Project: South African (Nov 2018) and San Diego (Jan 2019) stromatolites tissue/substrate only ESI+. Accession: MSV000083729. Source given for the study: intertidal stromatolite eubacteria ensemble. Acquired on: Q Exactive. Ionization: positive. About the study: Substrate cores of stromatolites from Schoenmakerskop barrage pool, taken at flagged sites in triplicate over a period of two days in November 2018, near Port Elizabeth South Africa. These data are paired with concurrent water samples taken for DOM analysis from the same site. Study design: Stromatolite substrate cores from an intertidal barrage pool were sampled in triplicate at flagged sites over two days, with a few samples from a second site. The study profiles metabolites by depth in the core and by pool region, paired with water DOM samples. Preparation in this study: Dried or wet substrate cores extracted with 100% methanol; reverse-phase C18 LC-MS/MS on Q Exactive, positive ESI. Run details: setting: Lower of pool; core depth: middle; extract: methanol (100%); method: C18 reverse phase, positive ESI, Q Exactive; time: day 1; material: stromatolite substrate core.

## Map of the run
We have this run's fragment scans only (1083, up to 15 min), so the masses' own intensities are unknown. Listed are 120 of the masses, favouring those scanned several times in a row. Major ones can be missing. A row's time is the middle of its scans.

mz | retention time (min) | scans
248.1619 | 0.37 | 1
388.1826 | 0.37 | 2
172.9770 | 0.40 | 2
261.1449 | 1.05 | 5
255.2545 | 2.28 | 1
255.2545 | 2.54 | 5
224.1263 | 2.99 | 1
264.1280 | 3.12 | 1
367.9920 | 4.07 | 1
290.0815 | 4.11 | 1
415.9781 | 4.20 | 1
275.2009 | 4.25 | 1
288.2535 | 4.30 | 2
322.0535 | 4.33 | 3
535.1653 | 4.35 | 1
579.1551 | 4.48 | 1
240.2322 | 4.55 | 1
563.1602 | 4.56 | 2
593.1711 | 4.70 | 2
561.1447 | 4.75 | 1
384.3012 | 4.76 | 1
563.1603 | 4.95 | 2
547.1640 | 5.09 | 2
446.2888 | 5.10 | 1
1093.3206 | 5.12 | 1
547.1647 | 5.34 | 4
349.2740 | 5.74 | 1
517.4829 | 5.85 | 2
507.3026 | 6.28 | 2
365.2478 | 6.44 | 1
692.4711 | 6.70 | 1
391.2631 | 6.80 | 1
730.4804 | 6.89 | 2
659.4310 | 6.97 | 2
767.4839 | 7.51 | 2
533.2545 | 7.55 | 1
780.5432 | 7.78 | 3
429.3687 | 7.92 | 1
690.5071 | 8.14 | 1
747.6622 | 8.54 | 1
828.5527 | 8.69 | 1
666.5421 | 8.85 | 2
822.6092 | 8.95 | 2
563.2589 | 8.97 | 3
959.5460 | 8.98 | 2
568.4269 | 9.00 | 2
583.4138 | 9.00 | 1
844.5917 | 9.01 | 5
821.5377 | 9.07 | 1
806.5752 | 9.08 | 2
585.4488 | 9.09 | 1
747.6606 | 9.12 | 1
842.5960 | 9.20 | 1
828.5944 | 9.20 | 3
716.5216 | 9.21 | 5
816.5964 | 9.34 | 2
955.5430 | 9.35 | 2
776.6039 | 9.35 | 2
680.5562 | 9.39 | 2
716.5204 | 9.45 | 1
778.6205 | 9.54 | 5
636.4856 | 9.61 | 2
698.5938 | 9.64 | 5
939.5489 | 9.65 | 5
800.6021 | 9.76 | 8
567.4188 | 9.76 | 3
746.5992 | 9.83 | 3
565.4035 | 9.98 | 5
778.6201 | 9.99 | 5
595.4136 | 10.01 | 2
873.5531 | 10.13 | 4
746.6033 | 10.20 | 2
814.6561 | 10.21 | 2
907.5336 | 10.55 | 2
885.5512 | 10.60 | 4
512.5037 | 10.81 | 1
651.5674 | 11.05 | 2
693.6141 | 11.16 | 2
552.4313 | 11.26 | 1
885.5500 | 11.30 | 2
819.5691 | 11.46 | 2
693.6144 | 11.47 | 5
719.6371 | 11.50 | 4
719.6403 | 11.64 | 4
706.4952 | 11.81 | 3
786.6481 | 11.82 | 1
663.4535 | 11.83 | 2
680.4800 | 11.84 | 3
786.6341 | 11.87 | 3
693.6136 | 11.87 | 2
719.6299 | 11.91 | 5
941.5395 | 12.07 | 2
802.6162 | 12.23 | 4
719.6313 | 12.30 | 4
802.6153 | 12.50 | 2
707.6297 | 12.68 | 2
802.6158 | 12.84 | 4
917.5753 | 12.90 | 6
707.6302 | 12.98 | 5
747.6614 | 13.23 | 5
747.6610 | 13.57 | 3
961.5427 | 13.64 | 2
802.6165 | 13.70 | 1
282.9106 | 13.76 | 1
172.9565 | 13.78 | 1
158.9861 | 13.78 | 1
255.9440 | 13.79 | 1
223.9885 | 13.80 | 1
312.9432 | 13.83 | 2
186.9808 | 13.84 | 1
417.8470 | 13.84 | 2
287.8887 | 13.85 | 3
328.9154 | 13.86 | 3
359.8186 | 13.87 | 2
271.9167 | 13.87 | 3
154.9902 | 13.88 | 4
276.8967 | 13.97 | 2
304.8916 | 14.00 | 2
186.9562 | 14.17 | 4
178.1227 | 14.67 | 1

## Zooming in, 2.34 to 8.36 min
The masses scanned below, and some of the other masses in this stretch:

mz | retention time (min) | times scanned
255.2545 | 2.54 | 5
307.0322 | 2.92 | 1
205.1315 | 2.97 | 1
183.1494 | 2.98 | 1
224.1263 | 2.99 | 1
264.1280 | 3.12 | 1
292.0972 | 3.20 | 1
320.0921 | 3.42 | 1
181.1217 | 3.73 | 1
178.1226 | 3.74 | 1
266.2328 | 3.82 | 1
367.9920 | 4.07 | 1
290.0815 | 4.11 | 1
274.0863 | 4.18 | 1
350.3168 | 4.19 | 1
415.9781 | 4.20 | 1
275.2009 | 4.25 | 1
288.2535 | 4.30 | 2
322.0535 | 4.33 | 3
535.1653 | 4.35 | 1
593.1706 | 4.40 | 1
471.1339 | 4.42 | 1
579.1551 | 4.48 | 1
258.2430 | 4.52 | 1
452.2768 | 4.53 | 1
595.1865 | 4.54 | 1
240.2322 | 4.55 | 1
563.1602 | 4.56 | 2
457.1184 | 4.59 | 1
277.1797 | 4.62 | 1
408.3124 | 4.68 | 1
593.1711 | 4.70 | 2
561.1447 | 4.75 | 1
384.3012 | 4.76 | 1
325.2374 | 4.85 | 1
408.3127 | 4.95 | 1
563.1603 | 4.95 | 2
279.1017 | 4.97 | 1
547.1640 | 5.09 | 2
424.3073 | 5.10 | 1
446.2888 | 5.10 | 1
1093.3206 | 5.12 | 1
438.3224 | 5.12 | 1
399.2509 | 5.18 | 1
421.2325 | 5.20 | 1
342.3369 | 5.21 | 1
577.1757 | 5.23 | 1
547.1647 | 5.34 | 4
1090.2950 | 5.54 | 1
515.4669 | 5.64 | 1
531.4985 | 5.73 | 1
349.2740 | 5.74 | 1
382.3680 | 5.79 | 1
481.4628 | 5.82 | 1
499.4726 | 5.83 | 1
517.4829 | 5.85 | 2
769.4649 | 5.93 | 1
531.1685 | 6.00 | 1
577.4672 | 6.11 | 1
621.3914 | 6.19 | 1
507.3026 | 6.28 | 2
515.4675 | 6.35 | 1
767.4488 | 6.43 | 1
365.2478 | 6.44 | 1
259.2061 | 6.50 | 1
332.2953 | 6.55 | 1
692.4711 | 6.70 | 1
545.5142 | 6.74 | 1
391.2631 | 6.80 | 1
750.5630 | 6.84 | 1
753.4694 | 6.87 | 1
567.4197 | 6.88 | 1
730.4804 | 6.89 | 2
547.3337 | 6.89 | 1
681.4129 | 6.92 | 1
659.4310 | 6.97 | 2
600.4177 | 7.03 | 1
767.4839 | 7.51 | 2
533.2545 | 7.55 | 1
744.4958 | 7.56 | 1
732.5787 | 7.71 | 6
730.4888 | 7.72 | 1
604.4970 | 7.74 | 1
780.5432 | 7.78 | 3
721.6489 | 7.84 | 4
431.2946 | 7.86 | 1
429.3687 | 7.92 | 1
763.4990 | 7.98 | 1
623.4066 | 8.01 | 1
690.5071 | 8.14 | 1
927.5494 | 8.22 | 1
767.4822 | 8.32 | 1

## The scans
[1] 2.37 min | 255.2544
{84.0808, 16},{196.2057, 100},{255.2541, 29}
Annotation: Ion formula probably C14H31N4+. (p = 0.67).
Annotated peaks: 84.0808 = C5H10N+ (loss of C9H21N3); 196.2057 = C13H26N+ (loss of CH5N3); 255.2541 = C14H31N4+ precursor

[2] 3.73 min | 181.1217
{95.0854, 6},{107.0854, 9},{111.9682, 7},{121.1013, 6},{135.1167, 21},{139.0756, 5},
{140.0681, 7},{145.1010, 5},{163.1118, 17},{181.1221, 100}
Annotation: [M+H]+ of C11H16O2, probably Dihydroactinidiolide, CC1(C)CCCC2(C)OC(=O)C=C12. (p = 0.82).
Annotated peaks: 95.0854 = C7H11+ (loss of C4H6O2); 107.0854 = C8H11+ (loss of C3H6O2); 121.1013 = C9H13+ (loss of C2H4O2); 135.1167 = C10H15+ (loss of CH2O2); 139.0756 = C8H11O2+ (loss of C3H6); 145.1010 = C11H13+ (loss of 2 H2O); 163.1118 = C11H15O+ (loss of H2O); 181.1221 = C11H17O2+ precursor
Ranked candidates for C11H16O2 [M+H]+: Dihydroactinidiolide, CC1(C)CCCC2(C)OC(=O)C=C12 0.82; other 0.18

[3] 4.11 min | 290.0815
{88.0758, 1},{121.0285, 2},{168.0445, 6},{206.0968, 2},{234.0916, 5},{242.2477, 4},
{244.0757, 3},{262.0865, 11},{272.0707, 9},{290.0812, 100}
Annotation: C18H12NO3+; most likely C18H11NO3 as [M+H]+. No structure assigned. (p = 0.95).
Annotated peaks: 121.0285 = C7H5O2+ (loss of C11H7NO); 168.0445 = C11H6NO+ (loss of C7H6O2); 206.0968 = C15H12N+ (loss of C3O3); 234.0916 = C16H12NO+ (loss of C2O2); 244.0757 = C17H10NO+ (loss of CH2O2); 262.0865 = C17H12NO2+ (loss of CO); 272.0707 = C18H10NO2+ (loss of H2O); 290.0812 = C18H12NO3+ precursor

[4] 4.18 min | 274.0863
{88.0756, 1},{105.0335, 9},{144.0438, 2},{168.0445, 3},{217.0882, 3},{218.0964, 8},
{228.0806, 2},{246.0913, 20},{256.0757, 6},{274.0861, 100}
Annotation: C18H12NO2+; most likely C18H11NO2 as [M+H]+. No structure assigned. (p = 0.91).
Annotated peaks: 105.0335 = C7H5O+ (loss of C11H7NO); 144.0438 = C9H6NO+ (loss of C9H6O); 168.0445 = C11H6NO+ (loss of C7H6O); 217.0882 = C16H11N+•; 218.0964 = C16H12N+ (loss of C2O2); 228.0806 = C17H10N+ (loss of CH2O2); 246.0913 = C17H12NO+ (loss of CO); 256.0757 = C18H10NO+ (loss of H2O); 274.0861 = C18H12NO2+ precursor
Ranked candidates for C18H11NO2 [M+H]+: 2-(1H-indol-3-yl)naphthalene-1,4-dione, O=C1C=C(c2c[nH]c3ccccc23)C(=O)c2ccccc21 0.12; 1-phenyl-9H-carbazole-3,4-dione, O=C1C=C(c2ccccc2)c2[nH]c3ccccc3c2C1=O 0.06; Quinoline Yellow SS, O=C1c2ccccc2C(=O)C1c1ccc2ccccc2n1 0.05; O=C1C=C(c2ccccc2)C(=O)c2c1[nH]c1ccccc21 (in silico) 0.05; other 0.72

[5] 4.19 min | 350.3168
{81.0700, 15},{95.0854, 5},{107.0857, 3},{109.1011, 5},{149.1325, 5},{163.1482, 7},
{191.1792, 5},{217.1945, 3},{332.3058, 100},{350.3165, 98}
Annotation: C21H40N3O+; most likely C21H39N3O as [M+H]+. No structure assigned. (p = 0.89). Likely class: Prenol lipids.
Annotated peaks: 81.0700 = C6H9+; 95.0854 = C7H11+; 109.1011 = C8H13+; 149.1325 = C11H17+; 163.1482 = C12H19+ (loss of C9H21N3O); 191.1792 = C14H23+ (loss of C7H17N3O); 332.3058 = C21H38N3+ (loss of H2O); 350.3165 = C21H40N3O+ precursor

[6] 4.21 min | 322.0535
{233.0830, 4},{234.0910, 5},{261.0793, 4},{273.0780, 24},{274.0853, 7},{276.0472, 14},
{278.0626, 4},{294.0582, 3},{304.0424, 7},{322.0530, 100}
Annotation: C18H12NO3S+; most likely C18H11NO3S as [M+H]+. No structure assigned. (p = 0.71).
Annotated peaks: 233.0830 = C16H11NO+•; 234.0910 = C16H12NO+ (loss of C2O2S); 261.0793 = C17H11NO2+•; 273.0780 = C18H11NO2+•; 274.0853 = C18H12NO2+ (loss of OS); 276.0472 = C17H10NOS+ (loss of CH2O2); 278.0626 = C17H12NOS+ (loss of CO2); 294.0582 = C17H12NO2S+ (loss of CO); 304.0424 = C18H10NO2S+ (loss of H2O); 322.0530 = C18H12NO3S+ precursor

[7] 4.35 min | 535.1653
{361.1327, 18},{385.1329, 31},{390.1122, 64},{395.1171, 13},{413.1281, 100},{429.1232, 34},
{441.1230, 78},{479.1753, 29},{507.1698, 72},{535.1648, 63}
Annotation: C35H23N2O4+; most likely C35H22N2O4 as [M+H]+. No structure assigned. (p = 0.94).
Annotated peaks: 361.1327 = C25H17N2O+ (loss of C10H6O3); 385.1329 = C27H17N2O+ (loss of C8H6O3); 390.1122 = C26H16NO3+ (loss of C9H7NO); 395.1171 = C28H15N2O+ (loss of C7H8O3); 413.1281 = C28H17N2O2+ (loss of C7H6O2); 429.1232 = C28H17N2O3+ (loss of C7H6O); 441.1230 = C29H17N2O3+ (loss of C6H6O); 479.1753 = C33H23N2O2+ (loss of C2O2); 507.1698 = C34H23N2O3+ (loss of CO); 535.1648 = C35H23N2O4+ precursor
Ranked candidates for C35H22N2O4 [M+H]+: O=C1C(=Cc2ccc(O)cc2)c2[nH]c3ccccc3c2C1=C1C(=O)C(c2ccc(O)cc2)c2[nH]c3ccccc3c21 (in silico) 0.14; other 0.86

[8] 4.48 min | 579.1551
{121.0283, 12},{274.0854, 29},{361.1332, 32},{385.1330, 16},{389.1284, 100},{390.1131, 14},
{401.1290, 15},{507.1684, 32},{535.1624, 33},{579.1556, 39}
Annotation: Ion formula probably C36H23N2O6+. (p = 0.83).
Annotated peaks: 121.0283 = C7H5O2+; 274.0854 = C18H12NO2+; 361.1332 = C25H17N2O+; 385.1330 = C27H17N2O+ (loss of C9H6O5); 389.1284 = C26H17N2O2+ (loss of C10H6O4); 390.1131 = C26H16NO3+ (loss of C10H7NO3); 401.1290 = C27H17N2O2+ (loss of C9H6O4); 507.1684 = C34H23N2O3+ (loss of C2O3); 579.1556 = C36H23N2O6+ precursor

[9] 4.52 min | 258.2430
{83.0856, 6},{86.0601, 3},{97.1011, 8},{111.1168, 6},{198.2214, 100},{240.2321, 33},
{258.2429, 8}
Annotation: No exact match. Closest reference: N-(10-hydroxy-10-methylundecyl)acetamide, CC(=O)NCCCCCCCCCC(C)(C)O ([M+H]+ 244.2271), shifted by +14.0157 (+CH2). So [M+H]+ of C15H31NO2. Suggests one more CH2 (methylated form or homolog). The scaffold is a hypothesis.
Annotated peaks: 83.0856 = C6H11+ (loss of C9H21NO2); 86.0601 = C4H8NO+ (loss of C11H24O); 97.1011 = C7H13+ (loss of C8H19NO2); 111.1168 = C8H15+ (loss of C7H17NO2); 198.2214 = C13H28N+ (loss of C2H4O2); 240.2321 = C15H30NO+ (loss of H2O); 258.2429 = C15H32NO2+ precursor

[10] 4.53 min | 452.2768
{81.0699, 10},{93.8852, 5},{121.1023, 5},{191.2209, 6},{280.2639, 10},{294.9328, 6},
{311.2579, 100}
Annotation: Lipid: LPE 16:1 (C21H42NO7P, [M+H]+).
Annotated peaks: 81.0699 = C6H9+; 280.2639 = C18H34NO+ (loss of C3H9O6P); 311.2579 = C19H35O3+ (loss of C2H8NO4P)

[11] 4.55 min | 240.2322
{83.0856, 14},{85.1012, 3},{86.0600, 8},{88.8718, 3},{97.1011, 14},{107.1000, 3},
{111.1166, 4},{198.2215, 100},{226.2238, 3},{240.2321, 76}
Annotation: Appears at about the same time as scan 9, and together they fit one molecule, C15H31NO2, as [M+H]+ there and [M+H-H2O]+ here. That would make the ion C15H30NO+.
Annotated peaks: 83.0856 = C6H11+ (loss of C9H19NO); 86.0600 = C4H8NO+ (loss of C11H22); 97.1011 = C7H13+ (loss of C8H17NO); 111.1166 = C8H15+ (loss of C7H15NO); 198.2215 = C13H28N+ (loss of C2H2O); 240.2321 = C15H30NO+ precursor

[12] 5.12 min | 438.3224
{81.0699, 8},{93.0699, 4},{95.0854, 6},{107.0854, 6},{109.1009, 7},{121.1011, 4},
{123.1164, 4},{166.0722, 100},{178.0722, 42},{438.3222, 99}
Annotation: C26H40N5O+; most likely C26H39N5O as [M+H]+. No structure assigned. (p = 0.98).
Annotated peaks: 81.0699 = C6H9+; 93.0699 = C7H9+; 95.0854 = C7H11+; 107.0854 = C8H11+; 109.1009 = C8H13+; 121.1011 = C9H13+; 123.1164 = C9H15+; 166.0722 = C6H8N5O+; 178.0722 = C7H8N5O+; 438.3222 = C26H40N5O+ precursor
Ranked candidates for C26H39N5O [M+H]+: C=C1CCC2C(C)(C)CCCC2(C)C1CCC(C)=CCn1c(=O)n(C)c2ncnc(N)c21 0.14; CC(=CCn1c(=O)n(C)c2ncnc(N)c21)CCC1(C)C(C)CCC2(C)C(C)=CCCC21 0.09; C=C1CCC2C(C)(C)CCCC2(C)C1CCC(C)=CCn1c[n+](C)c2ncnc(N[O-])c21 0.04; other 0.73

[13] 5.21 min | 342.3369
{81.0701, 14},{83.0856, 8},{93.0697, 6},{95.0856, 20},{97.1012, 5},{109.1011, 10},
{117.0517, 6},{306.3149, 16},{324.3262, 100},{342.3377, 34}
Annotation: C21H44NO2+; most likely C21H43NO2 as [M+H]+. No structure assigned. (p = 0.95).
Annotated peaks: 81.0701 = C6H9+; 83.0856 = C6H11+; 93.0697 = C7H9+; 95.0856 = C7H11+; 97.1012 = C7H13+; 109.1011 = C8H13+; 306.3149 = C21H40N+ (loss of 2 H2O); 324.3262 = C21H42NO+ (loss of H2O); 342.3377 = C21H44NO2+ precursor

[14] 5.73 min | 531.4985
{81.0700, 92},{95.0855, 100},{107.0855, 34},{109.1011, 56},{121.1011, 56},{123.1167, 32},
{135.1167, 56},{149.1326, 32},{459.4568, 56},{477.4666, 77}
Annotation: C32H67O5+; most likely C32H66O5 as [M+H]+. No structure assigned. (p = 0.95).
Annotated peaks: 81.0700 = C6H9+; 95.0855 = C7H11+; 107.0855 = C8H11+; 109.1011 = C8H13+; 121.1011 = C9H13+; 123.1167 = C9H15+; 135.1167 = C10H15+; 149.1326 = C11H17+; 459.4568 = C32H59O+; 477.4666 = C32H61O2+ (loss of 3 H2O)

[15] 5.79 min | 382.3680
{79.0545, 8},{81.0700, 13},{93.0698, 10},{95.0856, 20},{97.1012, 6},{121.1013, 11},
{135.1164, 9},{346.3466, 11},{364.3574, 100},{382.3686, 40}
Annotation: C24H48NO2+; most likely C24H47NO2 as [M+H]+. No structure assigned. (p = 0.85).
Annotated peaks: 79.0545 = C6H7+; 81.0700 = C6H9+; 93.0698 = C7H9+; 95.0856 = C7H11+; 97.1012 = C7H13+; 121.1013 = C9H13+; 135.1164 = C10H15+; 346.3466 = C24H44N+ (loss of 2 H2O); 364.3574 = C24H46NO+ (loss of H2O); 382.3686 = C24H48NO2+ precursor

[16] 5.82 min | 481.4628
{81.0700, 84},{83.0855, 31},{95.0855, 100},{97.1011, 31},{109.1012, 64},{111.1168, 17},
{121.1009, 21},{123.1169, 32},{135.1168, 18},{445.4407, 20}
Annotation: Ion formula C31H61O3+; adduct and structure open. (p = 0.99).
Annotated peaks: 81.0700 = C6H9+; 83.0855 = C6H11+; 95.0855 = C7H11+; 97.1011 = C7H13+; 109.1012 = C8H13+; 111.1168 = C8H15+; 121.1009 = C9H13+; 123.1169 = C9H15+; 135.1168 = C10H15+; 445.4407 = C31H57O+ (loss of 2 H2O)
Ranked candidates: 19,27-dimethyl-28-oxononacosanoic acid, CC(=O)C(C)CCCCCCCC(C)CCCCCCCCCCCCCCCCCC(=O)O as [M+H]+ 0.06; cyclohentriacontane-1,1,2,2-tetrol, OC1(O)CCCCCCCCCCCCCCCCCCCCCCCCCCCCCC1(O)O as [M+H-H2O]+ 0.04; other 0.90

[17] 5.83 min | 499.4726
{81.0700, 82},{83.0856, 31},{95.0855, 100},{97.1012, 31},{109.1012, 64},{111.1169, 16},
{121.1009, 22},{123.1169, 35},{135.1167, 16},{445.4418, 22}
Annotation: Ion formula C31H63O4+; adduct and structure open. (p = 1.00).
Annotated peaks: 81.0700 = C6H9+; 83.0856 = C6H11+; 95.0855 = C7H11+; 97.1012 = C7H13+; 109.1012 = C8H13+; 111.1169 = C8H15+; 121.1009 = C9H13+; 123.1169 = C9H15+; 135.1167 = C10H15+; 445.4418 = C31H57O+ (loss of 3 H2O)

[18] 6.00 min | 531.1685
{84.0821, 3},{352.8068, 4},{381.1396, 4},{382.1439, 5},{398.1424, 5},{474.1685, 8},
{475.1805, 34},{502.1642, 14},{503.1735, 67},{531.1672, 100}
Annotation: Mass differences fit CO to 503.1735. Tentative formulas, best first: C21H32NaO14+, score 0.61. The first would be C21H32O14 as [M+Na]+. Assuming C21H32NaO14+: fragment formulas: 503.1735 C20H32NaO13+, 381.1396 C15H25O11+.

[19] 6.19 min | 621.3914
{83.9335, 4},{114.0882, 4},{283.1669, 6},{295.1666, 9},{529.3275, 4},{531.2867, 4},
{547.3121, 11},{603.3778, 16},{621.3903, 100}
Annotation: Ion formula probably C40H54NaO4+. This ion alone may not settle the call. (p = 0.69).
Annotated peaks: 283.1669 = C17H24NaO2+; 295.1666 = C18H24NaO2+; 529.3275 = C33H46NaO4+ (loss of C7H8); 603.3778 = C40H52NaO3+ (loss of H2O); 621.3903 = C40H54NaO4+ precursor

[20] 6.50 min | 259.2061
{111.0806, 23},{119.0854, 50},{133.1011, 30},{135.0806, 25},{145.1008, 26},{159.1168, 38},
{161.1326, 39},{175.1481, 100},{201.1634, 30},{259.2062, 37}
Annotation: Ion formula C18H27O+; adduct and structure open. (p = 1.00).
Annotated peaks: 111.0806 = C7H11O+ (loss of C11H16); 119.0854 = C9H11+ (loss of C9H16O); 133.1011 = C10H13+ (loss of C8H14O); 135.0806 = C9H11O+ (loss of C9H16); 145.1008 = C11H13+ (loss of C7H14O); 159.1168 = C12H15+ (loss of C6H12O); 161.1326 = C12H17+ (loss of C6H10O); 175.1481 = C13H19+ (loss of C5H8O); 201.1634 = C15H21+ (loss of C3H6O); 259.2062 = C18H27O+ precursor

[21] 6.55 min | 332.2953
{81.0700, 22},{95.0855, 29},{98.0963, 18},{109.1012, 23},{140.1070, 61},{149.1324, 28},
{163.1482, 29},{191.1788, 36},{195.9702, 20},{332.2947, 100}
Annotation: C22H38NO+; most likely C22H37NO as [M+H]+. No structure assigned. (p = 0.76).
Annotated peaks: 81.0700 = C6H9+; 95.0855 = C7H11+; 98.0963 = C6H12N+; 109.1012 = C8H13+; 140.1070 = C8H14NO+ (loss of C14H24); 149.1324 = C11H17+ (loss of C11H21NO); 163.1482 = C12H19+ (loss of C10H19NO); 191.1788 = C14H23+ (loss of C8H15NO); 332.2947 = C22H38NO+ precursor
Ranked candidates for C22H37NO [M+H]+: CC(=O)NCC=C(C)CCC=C(C)CCC=C(C)CCC=C(C)C 0.22; other 0.78

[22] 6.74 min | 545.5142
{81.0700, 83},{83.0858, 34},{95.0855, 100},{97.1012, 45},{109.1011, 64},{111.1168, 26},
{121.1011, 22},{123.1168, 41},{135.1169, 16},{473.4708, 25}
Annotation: C33H69O5+; most likely C33H68O5 as [M+H]+. No structure assigned. (p = 0.98).
Annotated peaks: 81.0700 = C6H9+; 83.0858 = C6H11+; 95.0855 = C7H11+; 97.1012 = C7H13+; 109.1011 = C8H13+; 111.1168 = C8H15+; 121.1011 = C9H13+; 123.1168 = C9H15+; 135.1169 = C10H15+; 473.4708 = C33H61O+

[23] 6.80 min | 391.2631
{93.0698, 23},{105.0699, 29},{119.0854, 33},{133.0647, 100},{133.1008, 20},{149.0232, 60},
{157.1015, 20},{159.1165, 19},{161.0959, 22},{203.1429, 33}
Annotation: Ion formula probably C27H35O2+. (p = 0.61).
Annotated peaks: 93.0698 = C7H9+; 105.0699 = C8H9+; 119.0854 = C9H11+; 133.0647 = C9H9O+; 133.1008 = C10H13+; 157.1015 = C12H13+; 159.1165 = C12H15+; 161.0959 = C11H13O+; 203.1429 = C14H19O+ (loss of C13H16O)
Ranked candidates for C27H34O2 [M+H]+: CC(C=CC=O)=CC=CC=C(C)C=CC=C(C)C=CC1=C(C)C(=O)CCC1(C)C (in silico) 0.21; other 0.79

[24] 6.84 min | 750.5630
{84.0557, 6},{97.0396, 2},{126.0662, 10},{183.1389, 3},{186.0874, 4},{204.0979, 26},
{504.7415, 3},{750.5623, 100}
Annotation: [M+H]+ of C42H75N3O8, probably bacteriohopane-,32,33,34-triol-35-cyclitolguanine, CC(CCC(O)C(O)C(O)COC1C(N=C(N)N)C(O)C(O)C1(O)CO)C1CCC2(C)C1CCC1(C)C2CCC2C3(C)CCCC(C)(C)C3CCC21C. (p = 0.76).
Annotated peaks: 84.0557 = C3H6N3+; 97.0396 = C4H5N2O+; 126.0662 = C5H8N3O+; 183.1389 = C11H19O2+; 186.0874 = C7H12N3O3+; 204.0979 = C7H14N3O4+ (*C1C(N=C(N)N)C(O)C(O)C1(O)CO); 750.5623 = C42H76N3O8+ precursor
Ranked candidates for C42H75N3O8 [M+H]+: bacteriohopane-,32,33,34-triol-35-cyclitolguanine, CC(CCC(O)C(O)C(O)COC1C(N=C(N)N)C(O)C(O)C1(O)CO)C1CCC2(C)C1CCC1(C)C2CCC2C3(C)CCCC(C)(C)C3CCC21C 0.76; other 0.24

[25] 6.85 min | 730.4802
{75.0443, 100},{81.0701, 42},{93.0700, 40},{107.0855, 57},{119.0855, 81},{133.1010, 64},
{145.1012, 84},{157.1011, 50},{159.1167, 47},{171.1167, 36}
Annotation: Small ions: 171.1167 C13H15+, 159.1167 C12H15+, 157.1011 C12H13+, 145.1012 C11H13+, 133.1010 C10H13+, 119.0855 C9H11+, 107.0855 C8H11+, 93.0700 C7H9+, 81.0701 C6H9+, 75.0443 C3H7O2+. Tentative formulas, best first: C42H69NO7P+, score 0.38.

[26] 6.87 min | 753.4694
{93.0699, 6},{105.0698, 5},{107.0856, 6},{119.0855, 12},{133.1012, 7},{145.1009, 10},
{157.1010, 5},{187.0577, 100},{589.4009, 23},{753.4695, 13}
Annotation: C46H66NaO7+; most likely C46H66O7 as [M+Na]+. No structure assigned. (p = 0.72). Likely class: Prenol lipids.
Annotated peaks: 93.0699 = C7H9+; 105.0698 = C8H9+; 107.0856 = C8H11+; 119.0855 = C9H11+; 133.1012 = C10H13+; 145.1009 = C11H13+; 157.1010 = C12H13+; 187.0577 = C6H12NaO5+; 589.4009 = C40H54NaO2+ (loss of C6H12O5); 753.4695 = C46H66NaO7+ precursor
Ranked candidates for C46H66O7 [M+Na]+: Myxoxanthophyll, CC(C=CC=C(C)C=CC=C(C)C=CC(OC1OC(C)C(O)C(O)C1O)C(C)(C)O)=CC=CC=C(C)C=CC=C(C)C=CC1=C(C)CC(O)CC1(C)C 0.16; other 0.84

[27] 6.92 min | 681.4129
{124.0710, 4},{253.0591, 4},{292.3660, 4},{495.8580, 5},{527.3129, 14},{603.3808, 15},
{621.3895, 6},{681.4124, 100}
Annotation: Tentatively Fucoxanthin, CC(=O)OC1CC(C)(C)C(=C=CC(C)=CC=CC(C)=CC=CC=C(C)C=CC=C(C)C(=O)CC23OC2(C)CC(O)CC3(C)C)C(C)(O)C1 (C42H58O6, [M+Na]+). (p = 0.51). Likely class: Prenol lipids.
Annotated peaks: 621.3895 = C40H54NaO4+ (loss of C2H4O2); 681.4124 = C42H58NaO6+ precursor
Ranked candidates for C42H58O6 [M+Na]+: Fucoxanthin, CC(=O)OC1CC(C)(C)C(=C=CC(C)=CC=CC(C)=CC=CC=C(C)C=CC=C(C)C(=O)CC23OC2(C)CC(O)CC3(C)C)C(C)(O)C1 0.51; CC(=O)OC1CC(C)(C)C(=CCC(C)=CC=CC(C)=CC=CC=C(C)C=CC=C(C)C(=O)CC23OC2(C)CC(O)C2CC23C)C(C)(O)C1 0.05; CC(=O)OC1CC(O)C(=C=C(C)C(C)=CC=CC(C)=CC=CC=C(C)C=CC=C(C)C(=O)CC23OC2(C)CC(O)CC3(C)C)C(C)(C)C1 0.04; CC(=O)OC1CC(C)(C)C(=CCC(C)=CC=CC(C)=CC=CC=C(C)C=CC=C(C)C(=O)CC23OC2(C)CC(O)CC32CC2)C(C)(O)C1 0.04; CC(=O)OC1CC(C)(C)C2(C=CC(C)=CC=CC(C)=CC=CC=C(C)C=CC=C(C)C(=O)CC34OC3(C)CC(O)CC4(C)C)OC2(C)C1 0.04; other 0.32

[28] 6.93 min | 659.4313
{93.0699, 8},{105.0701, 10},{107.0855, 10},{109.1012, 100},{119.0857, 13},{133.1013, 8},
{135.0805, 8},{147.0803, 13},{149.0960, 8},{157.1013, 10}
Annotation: Appears at about the same time as scan 27, and together they fit one molecule, C42H58O6, as [M+Na]+ there and [M+H]+ here. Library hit: Fucoxanthin; C42H58O6; [M+H]+; C(=CC=C(C)C(=O)CC12OC1(C)CC(O)CC2(C)C)C(C)=CC=CC=C(C)C=CC=C(C)C=C=C1C(C)(C)CC(OC(C)=O)CC1(C)O. No standard was run, so an isomer is possible.
Annotated peaks: 93.0699 = C7H9+; 105.0701 = C8H9+; 107.0855 = C8H11+; 109.1012 = C8H13+; 119.0857 = C9H11+; 133.1013 = C10H13+; 135.0805 = C9H11O+; 147.0803 = C10H11O+; 149.0960 = C10H13O+; 157.1013 = C12H13+

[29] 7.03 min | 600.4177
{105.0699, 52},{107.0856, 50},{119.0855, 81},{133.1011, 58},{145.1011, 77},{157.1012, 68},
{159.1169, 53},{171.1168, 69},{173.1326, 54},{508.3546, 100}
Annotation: Small ions: 173.1326 C13H17+, 171.1168 C13H15+, 159.1169 C12H15+, 157.1012 C12H13+, 145.1011 C11H13+, 133.1011 C10H13+, 119.0855 C9H11+, 107.0856 C8H11+, 105.0699 C8H9+. Tentative formulas, best first: C36H59NO4P+, score 0.25.

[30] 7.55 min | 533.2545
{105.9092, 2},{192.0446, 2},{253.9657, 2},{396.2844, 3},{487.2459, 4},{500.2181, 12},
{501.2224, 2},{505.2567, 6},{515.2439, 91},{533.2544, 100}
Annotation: C33H33N4O3+; most likely C33H32N4O3 as [M+H]+. No structure assigned. (p = 0.79). Likely class: Tetrapyrroles and derivatives.
Annotated peaks: 500.2181 = C32H28N4O2+•; 515.2439 = C33H31N4O2+ (loss of H2O); 533.2544 = C33H33N4O3+ precursor

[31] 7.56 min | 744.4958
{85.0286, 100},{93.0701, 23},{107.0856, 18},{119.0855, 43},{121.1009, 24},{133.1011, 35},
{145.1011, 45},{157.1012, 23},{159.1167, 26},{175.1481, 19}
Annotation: Small ions: 159.1167 C12H15+, 157.1012 C12H13+, 145.1011 C11H13+, 133.1011 C10H13+, 121.1009 C9H13+, 119.0855 C9H11+, 107.0856 C8H11+, 93.0701 C7H9+, 85.0286 C4H5O2+. Tentative formulas, best first: C43H71NO7P+, score 0.41.

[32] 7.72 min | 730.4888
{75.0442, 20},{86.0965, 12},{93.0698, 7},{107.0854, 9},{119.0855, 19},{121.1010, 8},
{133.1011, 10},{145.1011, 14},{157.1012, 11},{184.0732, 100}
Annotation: Tentative formulas, best first: C42H68NO9+, score 0.65. The first would be C42H67NO9 as [M+H]+. Assuming C42H68NO9+: peaks explained: 157.1012 C12H13+, 145.1011 C11H13+, 133.1011 C10H13+, 121.1010 C9H13+, 119.0855 C9H11+, 107.0854 C8H11+, 93.0698 C7H9+, 86.0965 C5H12N+, 75.0442 C3H7O2+.

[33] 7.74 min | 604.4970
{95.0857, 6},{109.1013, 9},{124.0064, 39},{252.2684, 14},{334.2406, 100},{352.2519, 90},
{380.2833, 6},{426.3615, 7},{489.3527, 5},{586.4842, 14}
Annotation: C34H70NO5S+; most likely C34H69NO5S as [M+H]+. No structure assigned. (p = 0.99).
Annotated peaks: 95.0857 = C7H11+; 109.1013 = C8H13+; 124.0064 = C2H6NO3S+; 252.2684 = C17H34N+; 334.2406 = C17H36NO3S+; 352.2519 = C17H38NO4S+; 380.2833 = C19H42NO4S+; 586.4842 = C34H68NO4S+ (loss of H2O)
Ranked candidates for C34H69NO5S [M+H]+: 2-(heptadecanoylamino)-3-hydroxyheptadecane-1-sulfonic acid, CCCCCCCCCCCCCCCCC(=O)NC(CS(=O)(=O)O)C(O)CCCCCCCCCCCCCC 0.16; other 0.84

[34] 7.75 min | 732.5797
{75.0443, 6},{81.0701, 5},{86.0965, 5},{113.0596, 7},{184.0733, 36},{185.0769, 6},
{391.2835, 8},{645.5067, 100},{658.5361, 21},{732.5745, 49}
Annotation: Small ions: 81.0701 C6H9+, 75.0443 C3H7O2+.

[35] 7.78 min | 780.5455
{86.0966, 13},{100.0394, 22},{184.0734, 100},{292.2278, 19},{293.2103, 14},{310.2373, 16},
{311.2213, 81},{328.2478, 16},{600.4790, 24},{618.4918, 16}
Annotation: Mass differences fit C6H10O5 to 618.4918. Small ions: 100.0394 C4H6NO2+, 86.0966 C5H12N+.

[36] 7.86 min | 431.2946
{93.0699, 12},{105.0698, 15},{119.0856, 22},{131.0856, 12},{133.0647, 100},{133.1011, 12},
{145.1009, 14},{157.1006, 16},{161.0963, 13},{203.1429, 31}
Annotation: C30H39O2+; most likely C30H38O2 as [M+H]+. No structure assigned. (p = 0.79).
Annotated peaks: 93.0699 = C7H9+; 105.0698 = C8H9+; 119.0856 = C9H11+; 131.0856 = C10H11+; 133.0647 = C9H9O+; 133.1011 = C10H13+; 145.1009 = C11H13+; 157.1006 = C12H13+; 161.0963 = C11H13O+; 203.1429 = C14H19O+
Ranked candidates for C30H38O2 [M+H]+: CC(C=O)=CC=CC(C)=CC=CC=C(C)C=CC=C(C)C=CC1=C(C)C(=O)CCC1(C)C (in silico) 0.14; other 0.86

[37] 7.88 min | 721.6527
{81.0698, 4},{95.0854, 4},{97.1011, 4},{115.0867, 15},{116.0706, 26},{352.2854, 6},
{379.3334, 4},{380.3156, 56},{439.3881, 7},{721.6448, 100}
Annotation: Small ions: 116.0706 C5H10NO2+, 115.0867 C5H11N2O+, 97.1011 C7H13+, 95.0854 C7H11+, 81.0698 C6H9+.

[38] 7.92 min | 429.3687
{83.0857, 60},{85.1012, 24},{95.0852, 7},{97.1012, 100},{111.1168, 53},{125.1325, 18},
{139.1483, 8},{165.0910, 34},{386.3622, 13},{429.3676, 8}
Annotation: C24H49N2O4+; most likely C24H48N2O4 as [M+H]+. No structure assigned. (p = 0.94).
Annotated peaks: 83.0857 = C6H11+; 85.1012 = C6H13+; 95.0852 = C7H11+; 97.1012 = C7H13+; 111.1168 = C8H15+; 125.1325 = C9H17+; 139.1483 = C10H19+; 165.0910 = C10H13O2+; 386.3622 = C23H48NO3+ (loss of HNCO); 429.3676 = C24H49N2O4+ precursor
Ranked candidates for C24H48N2O4 [M+H]+: NC(=O)OCCCCCCCCCCCCCCCCCCCCCCOC(N)=O (in silico) 0.13; other 0.87

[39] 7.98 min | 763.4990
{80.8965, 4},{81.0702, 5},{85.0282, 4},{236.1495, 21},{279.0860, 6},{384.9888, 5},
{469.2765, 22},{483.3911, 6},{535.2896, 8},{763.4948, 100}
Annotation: Small ions: 85.0282 C4H5O2+, 81.0702 C6H9+.

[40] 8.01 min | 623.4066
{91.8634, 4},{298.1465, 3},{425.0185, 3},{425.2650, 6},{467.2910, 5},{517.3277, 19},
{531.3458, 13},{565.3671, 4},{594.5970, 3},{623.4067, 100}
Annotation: C40H56NaO4+; most likely C40H56O4 as [M+Na]+. No structure assigned. (p = 0.91).
Annotated peaks: 425.2650 = C25H38NaO4+ (loss of C15H18); 467.2910 = C31H40NaO2+ (loss of C9H16O2); 517.3277 = C32H46NaO4+ (loss of C8H10); 623.4067 = C40H56NaO4+ precursor
Ranked candidates for C40H56O4 [M+Na]+: violaxanthin, CC(C=CC=C(C)C=CC12OC1(C)CC(O)CC2(C)C)=CC=CC=C(C)C=CC=C(C)C=CC12OC1(C)CC(O)CC2(C)C 0.06; capsorubin, CC(C=CC=C(C)C=CC(=O)C1(C)CC(O)CC1(C)C)=CC=CC=C(C)C=CC=C(C)C=CC(=O)C1(C)CC(O)CC1(C)C 0.05; 9'-cis-neoxanthin, CC(C=C=C1C(C)(C)CC(O)CC1(C)O)=CC=CC(C)=CC=CC=C(C)C=CC=C(C)C=CC12OC1(C)CC(O)CC2(C)C 0.04; other 0.85

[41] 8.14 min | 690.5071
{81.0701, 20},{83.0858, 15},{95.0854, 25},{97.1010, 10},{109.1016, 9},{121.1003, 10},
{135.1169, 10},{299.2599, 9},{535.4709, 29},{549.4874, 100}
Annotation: Level 3: PE 32:1 | C37H72NO8P | [M+H]+. Only the total of carbons and double bonds is known.
Annotated peaks: 81.0701 = C6H9+; 83.0858 = C6H11+; 95.0854 = C7H11+; 97.1010 = C7H13+; 109.1016 = C8H13+; 121.1003 = C9H13+; 135.1169 = C10H15+; 535.4709 = C34H63O4+ (loss of C3H10NO4P); 549.4874 = C35H65O4+ (loss of C2H8NO4P)

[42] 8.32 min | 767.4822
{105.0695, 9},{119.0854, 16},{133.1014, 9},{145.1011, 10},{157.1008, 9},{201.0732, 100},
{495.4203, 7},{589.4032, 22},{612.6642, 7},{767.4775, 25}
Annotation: C47H68NaO7+; most likely C47H68O7 as [M+Na]+. No structure assigned. This scan alone may not settle the call. (p = 0.75).
Annotated peaks: 105.0695 = C8H9+; 119.0854 = C9H11+; 133.1014 = C10H13+; 145.1011 = C11H13+; 157.1008 = C12H13+; 201.0732 = C7H14NaO5+; 495.4203 = C34H55O2+; 589.4032 = C40H54NaO2+ (loss of C7H14O5); 767.4775 = C47H68NaO7+ precursor

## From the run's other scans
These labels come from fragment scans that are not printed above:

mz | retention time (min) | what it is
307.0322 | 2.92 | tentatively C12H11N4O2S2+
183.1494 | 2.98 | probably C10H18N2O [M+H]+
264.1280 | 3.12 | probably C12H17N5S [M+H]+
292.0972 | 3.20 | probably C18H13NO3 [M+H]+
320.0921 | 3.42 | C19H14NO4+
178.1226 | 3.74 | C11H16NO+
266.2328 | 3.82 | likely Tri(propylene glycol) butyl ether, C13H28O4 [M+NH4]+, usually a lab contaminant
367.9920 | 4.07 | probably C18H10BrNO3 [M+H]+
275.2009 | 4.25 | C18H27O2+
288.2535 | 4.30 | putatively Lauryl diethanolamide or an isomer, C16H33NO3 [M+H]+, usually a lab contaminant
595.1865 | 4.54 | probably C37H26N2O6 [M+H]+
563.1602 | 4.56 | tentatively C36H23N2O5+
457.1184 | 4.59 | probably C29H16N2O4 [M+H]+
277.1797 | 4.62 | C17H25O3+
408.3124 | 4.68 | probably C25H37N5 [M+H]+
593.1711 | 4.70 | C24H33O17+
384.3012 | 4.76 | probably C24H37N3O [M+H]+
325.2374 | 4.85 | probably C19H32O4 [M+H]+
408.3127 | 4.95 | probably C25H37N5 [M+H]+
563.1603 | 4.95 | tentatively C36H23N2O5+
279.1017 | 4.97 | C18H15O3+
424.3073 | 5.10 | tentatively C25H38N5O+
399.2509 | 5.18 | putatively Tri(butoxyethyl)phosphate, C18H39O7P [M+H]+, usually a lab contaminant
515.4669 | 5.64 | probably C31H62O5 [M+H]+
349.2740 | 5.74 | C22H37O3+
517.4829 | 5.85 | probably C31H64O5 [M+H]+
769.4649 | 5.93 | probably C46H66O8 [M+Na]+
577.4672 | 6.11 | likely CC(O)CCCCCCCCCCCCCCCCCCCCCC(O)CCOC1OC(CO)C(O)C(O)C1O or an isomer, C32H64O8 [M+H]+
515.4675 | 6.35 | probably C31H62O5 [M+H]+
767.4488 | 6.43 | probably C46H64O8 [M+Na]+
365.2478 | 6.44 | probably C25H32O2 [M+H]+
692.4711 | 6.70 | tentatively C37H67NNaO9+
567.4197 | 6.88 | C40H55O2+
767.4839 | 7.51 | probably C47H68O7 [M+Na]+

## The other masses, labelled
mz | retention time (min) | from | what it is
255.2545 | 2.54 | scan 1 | tentatively C14H31N4+
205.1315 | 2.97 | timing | probably [M+Na]+ of the molecule that gives 183.1494 (C10H18N2O)
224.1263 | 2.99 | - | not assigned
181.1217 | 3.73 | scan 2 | likely Dihydroactinidiolide, C11H16O2 [M+H]+
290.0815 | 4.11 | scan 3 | probably C18H11NO3 [M+H]+
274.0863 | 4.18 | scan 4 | probably C18H11NO2 [M+H]+
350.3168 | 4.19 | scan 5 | probably C21H39N3O [M+H]+
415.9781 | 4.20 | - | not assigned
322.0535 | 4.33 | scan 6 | probably C18H11NO3S [M+H]+
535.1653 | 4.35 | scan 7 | probably C35H22N2O4 [M+H]+
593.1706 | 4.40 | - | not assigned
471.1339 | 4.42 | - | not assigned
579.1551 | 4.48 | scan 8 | tentatively C36H23N2O6+
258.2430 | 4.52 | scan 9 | probably C15H31NO2 [M+H]+
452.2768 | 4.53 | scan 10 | LPE 16:1, C21H42NO7P [M+H]+
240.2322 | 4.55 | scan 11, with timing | probably [M+H-H2O]+ of the molecule that gives 258.2430 (C15H31NO2)
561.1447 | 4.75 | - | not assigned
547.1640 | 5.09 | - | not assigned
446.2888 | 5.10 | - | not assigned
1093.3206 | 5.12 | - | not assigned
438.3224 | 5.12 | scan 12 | probably C26H39N5O [M+H]+
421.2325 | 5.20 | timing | probably [M+Na]+ of the molecule that gives 399.2509 (putatively Tri(butoxyethyl)phosphate), usually a lab contaminant
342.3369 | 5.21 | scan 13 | probably C21H43NO2 [M+H]+
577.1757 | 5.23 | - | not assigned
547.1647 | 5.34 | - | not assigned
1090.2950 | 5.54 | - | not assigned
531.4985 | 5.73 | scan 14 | probably C32H66O5 [M+H]+
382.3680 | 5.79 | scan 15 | probably C24H47NO2 [M+H]+
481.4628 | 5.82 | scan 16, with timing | probably [M+H-2H2O]+ of the molecule that gives 517.4829 (C31H64O5)
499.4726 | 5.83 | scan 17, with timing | probably [M+H-H2O]+ of the molecule that gives 517.4829 (C31H64O5)
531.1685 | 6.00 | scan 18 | not assigned
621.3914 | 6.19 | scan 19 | tentatively C40H54NaO4+
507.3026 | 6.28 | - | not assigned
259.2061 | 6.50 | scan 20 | C18H27O+
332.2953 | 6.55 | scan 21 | probably C22H37NO [M+H]+
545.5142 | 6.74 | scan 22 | probably C33H68O5 [M+H]+
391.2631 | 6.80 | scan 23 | tentatively C27H35O2+
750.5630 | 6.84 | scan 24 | likely bacteriohopane-,32,33,34-triol-35-cyclitolguanine, C42H75N3O8 [M+H]+
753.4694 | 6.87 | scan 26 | probably C46H66O7 [M+Na]+
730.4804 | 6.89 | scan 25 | not assigned
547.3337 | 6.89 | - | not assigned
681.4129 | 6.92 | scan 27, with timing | probably [M+Na]+ of the molecule that gives 659.4310 (putatively Fucoxanthin)
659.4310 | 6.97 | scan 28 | putatively Fucoxanthin, C42H58O6 [M+H]+
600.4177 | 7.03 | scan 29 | not assigned
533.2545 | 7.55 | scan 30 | probably C33H32N4O3 [M+H]+
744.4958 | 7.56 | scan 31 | not assigned
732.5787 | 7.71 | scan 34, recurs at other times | not assigned (perhaps background, or a peak's tail)
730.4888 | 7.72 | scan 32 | not assigned
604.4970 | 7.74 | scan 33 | probably C34H69NO5S [M+H]+
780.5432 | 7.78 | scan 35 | not assigned
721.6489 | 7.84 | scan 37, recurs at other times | not assigned (perhaps background, or a peak's tail)
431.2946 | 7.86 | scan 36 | probably C30H38O2 [M+H]+
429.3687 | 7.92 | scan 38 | probably C24H48N2O4 [M+H]+
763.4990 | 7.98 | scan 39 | not assigned
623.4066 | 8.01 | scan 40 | probably C40H56O4 [M+Na]+
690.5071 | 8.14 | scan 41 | PE 32:1, C37H72NO8P [M+H]+
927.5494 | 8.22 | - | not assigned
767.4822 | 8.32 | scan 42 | probably C47H68O7 [M+Na]+

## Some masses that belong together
- At 2.98 min, 2 masses probably come from one molecule, C10H18N2O: 183.1494 [M+H]+ and 205.1315 [M+Na]+.
- At 4.52 min, 2 masses probably come from one molecule, C15H31NO2: 258.2430 [M+H]+ and 240.2322 [M+H-H2O]+.
- At 5.18 min, 2 masses probably come from one molecule, putatively Tri(butoxyethyl)phosphate (C18H39O7P), usually a lab contaminant: 399.2509 [M+H]+ and 421.2325 [M+Na]+.
- At 5.85 min, 3 masses probably come from one molecule, C31H64O5: 517.4829 [M+H]+, 499.4726 [M+H-H2O]+ and 481.4628 [M+H-2H2O]+.
- At 6.97 min, 2 masses probably come from one molecule, putatively Fucoxanthin (C42H58O6): 659.4310 [M+H]+ and 681.4129 [M+Na]+.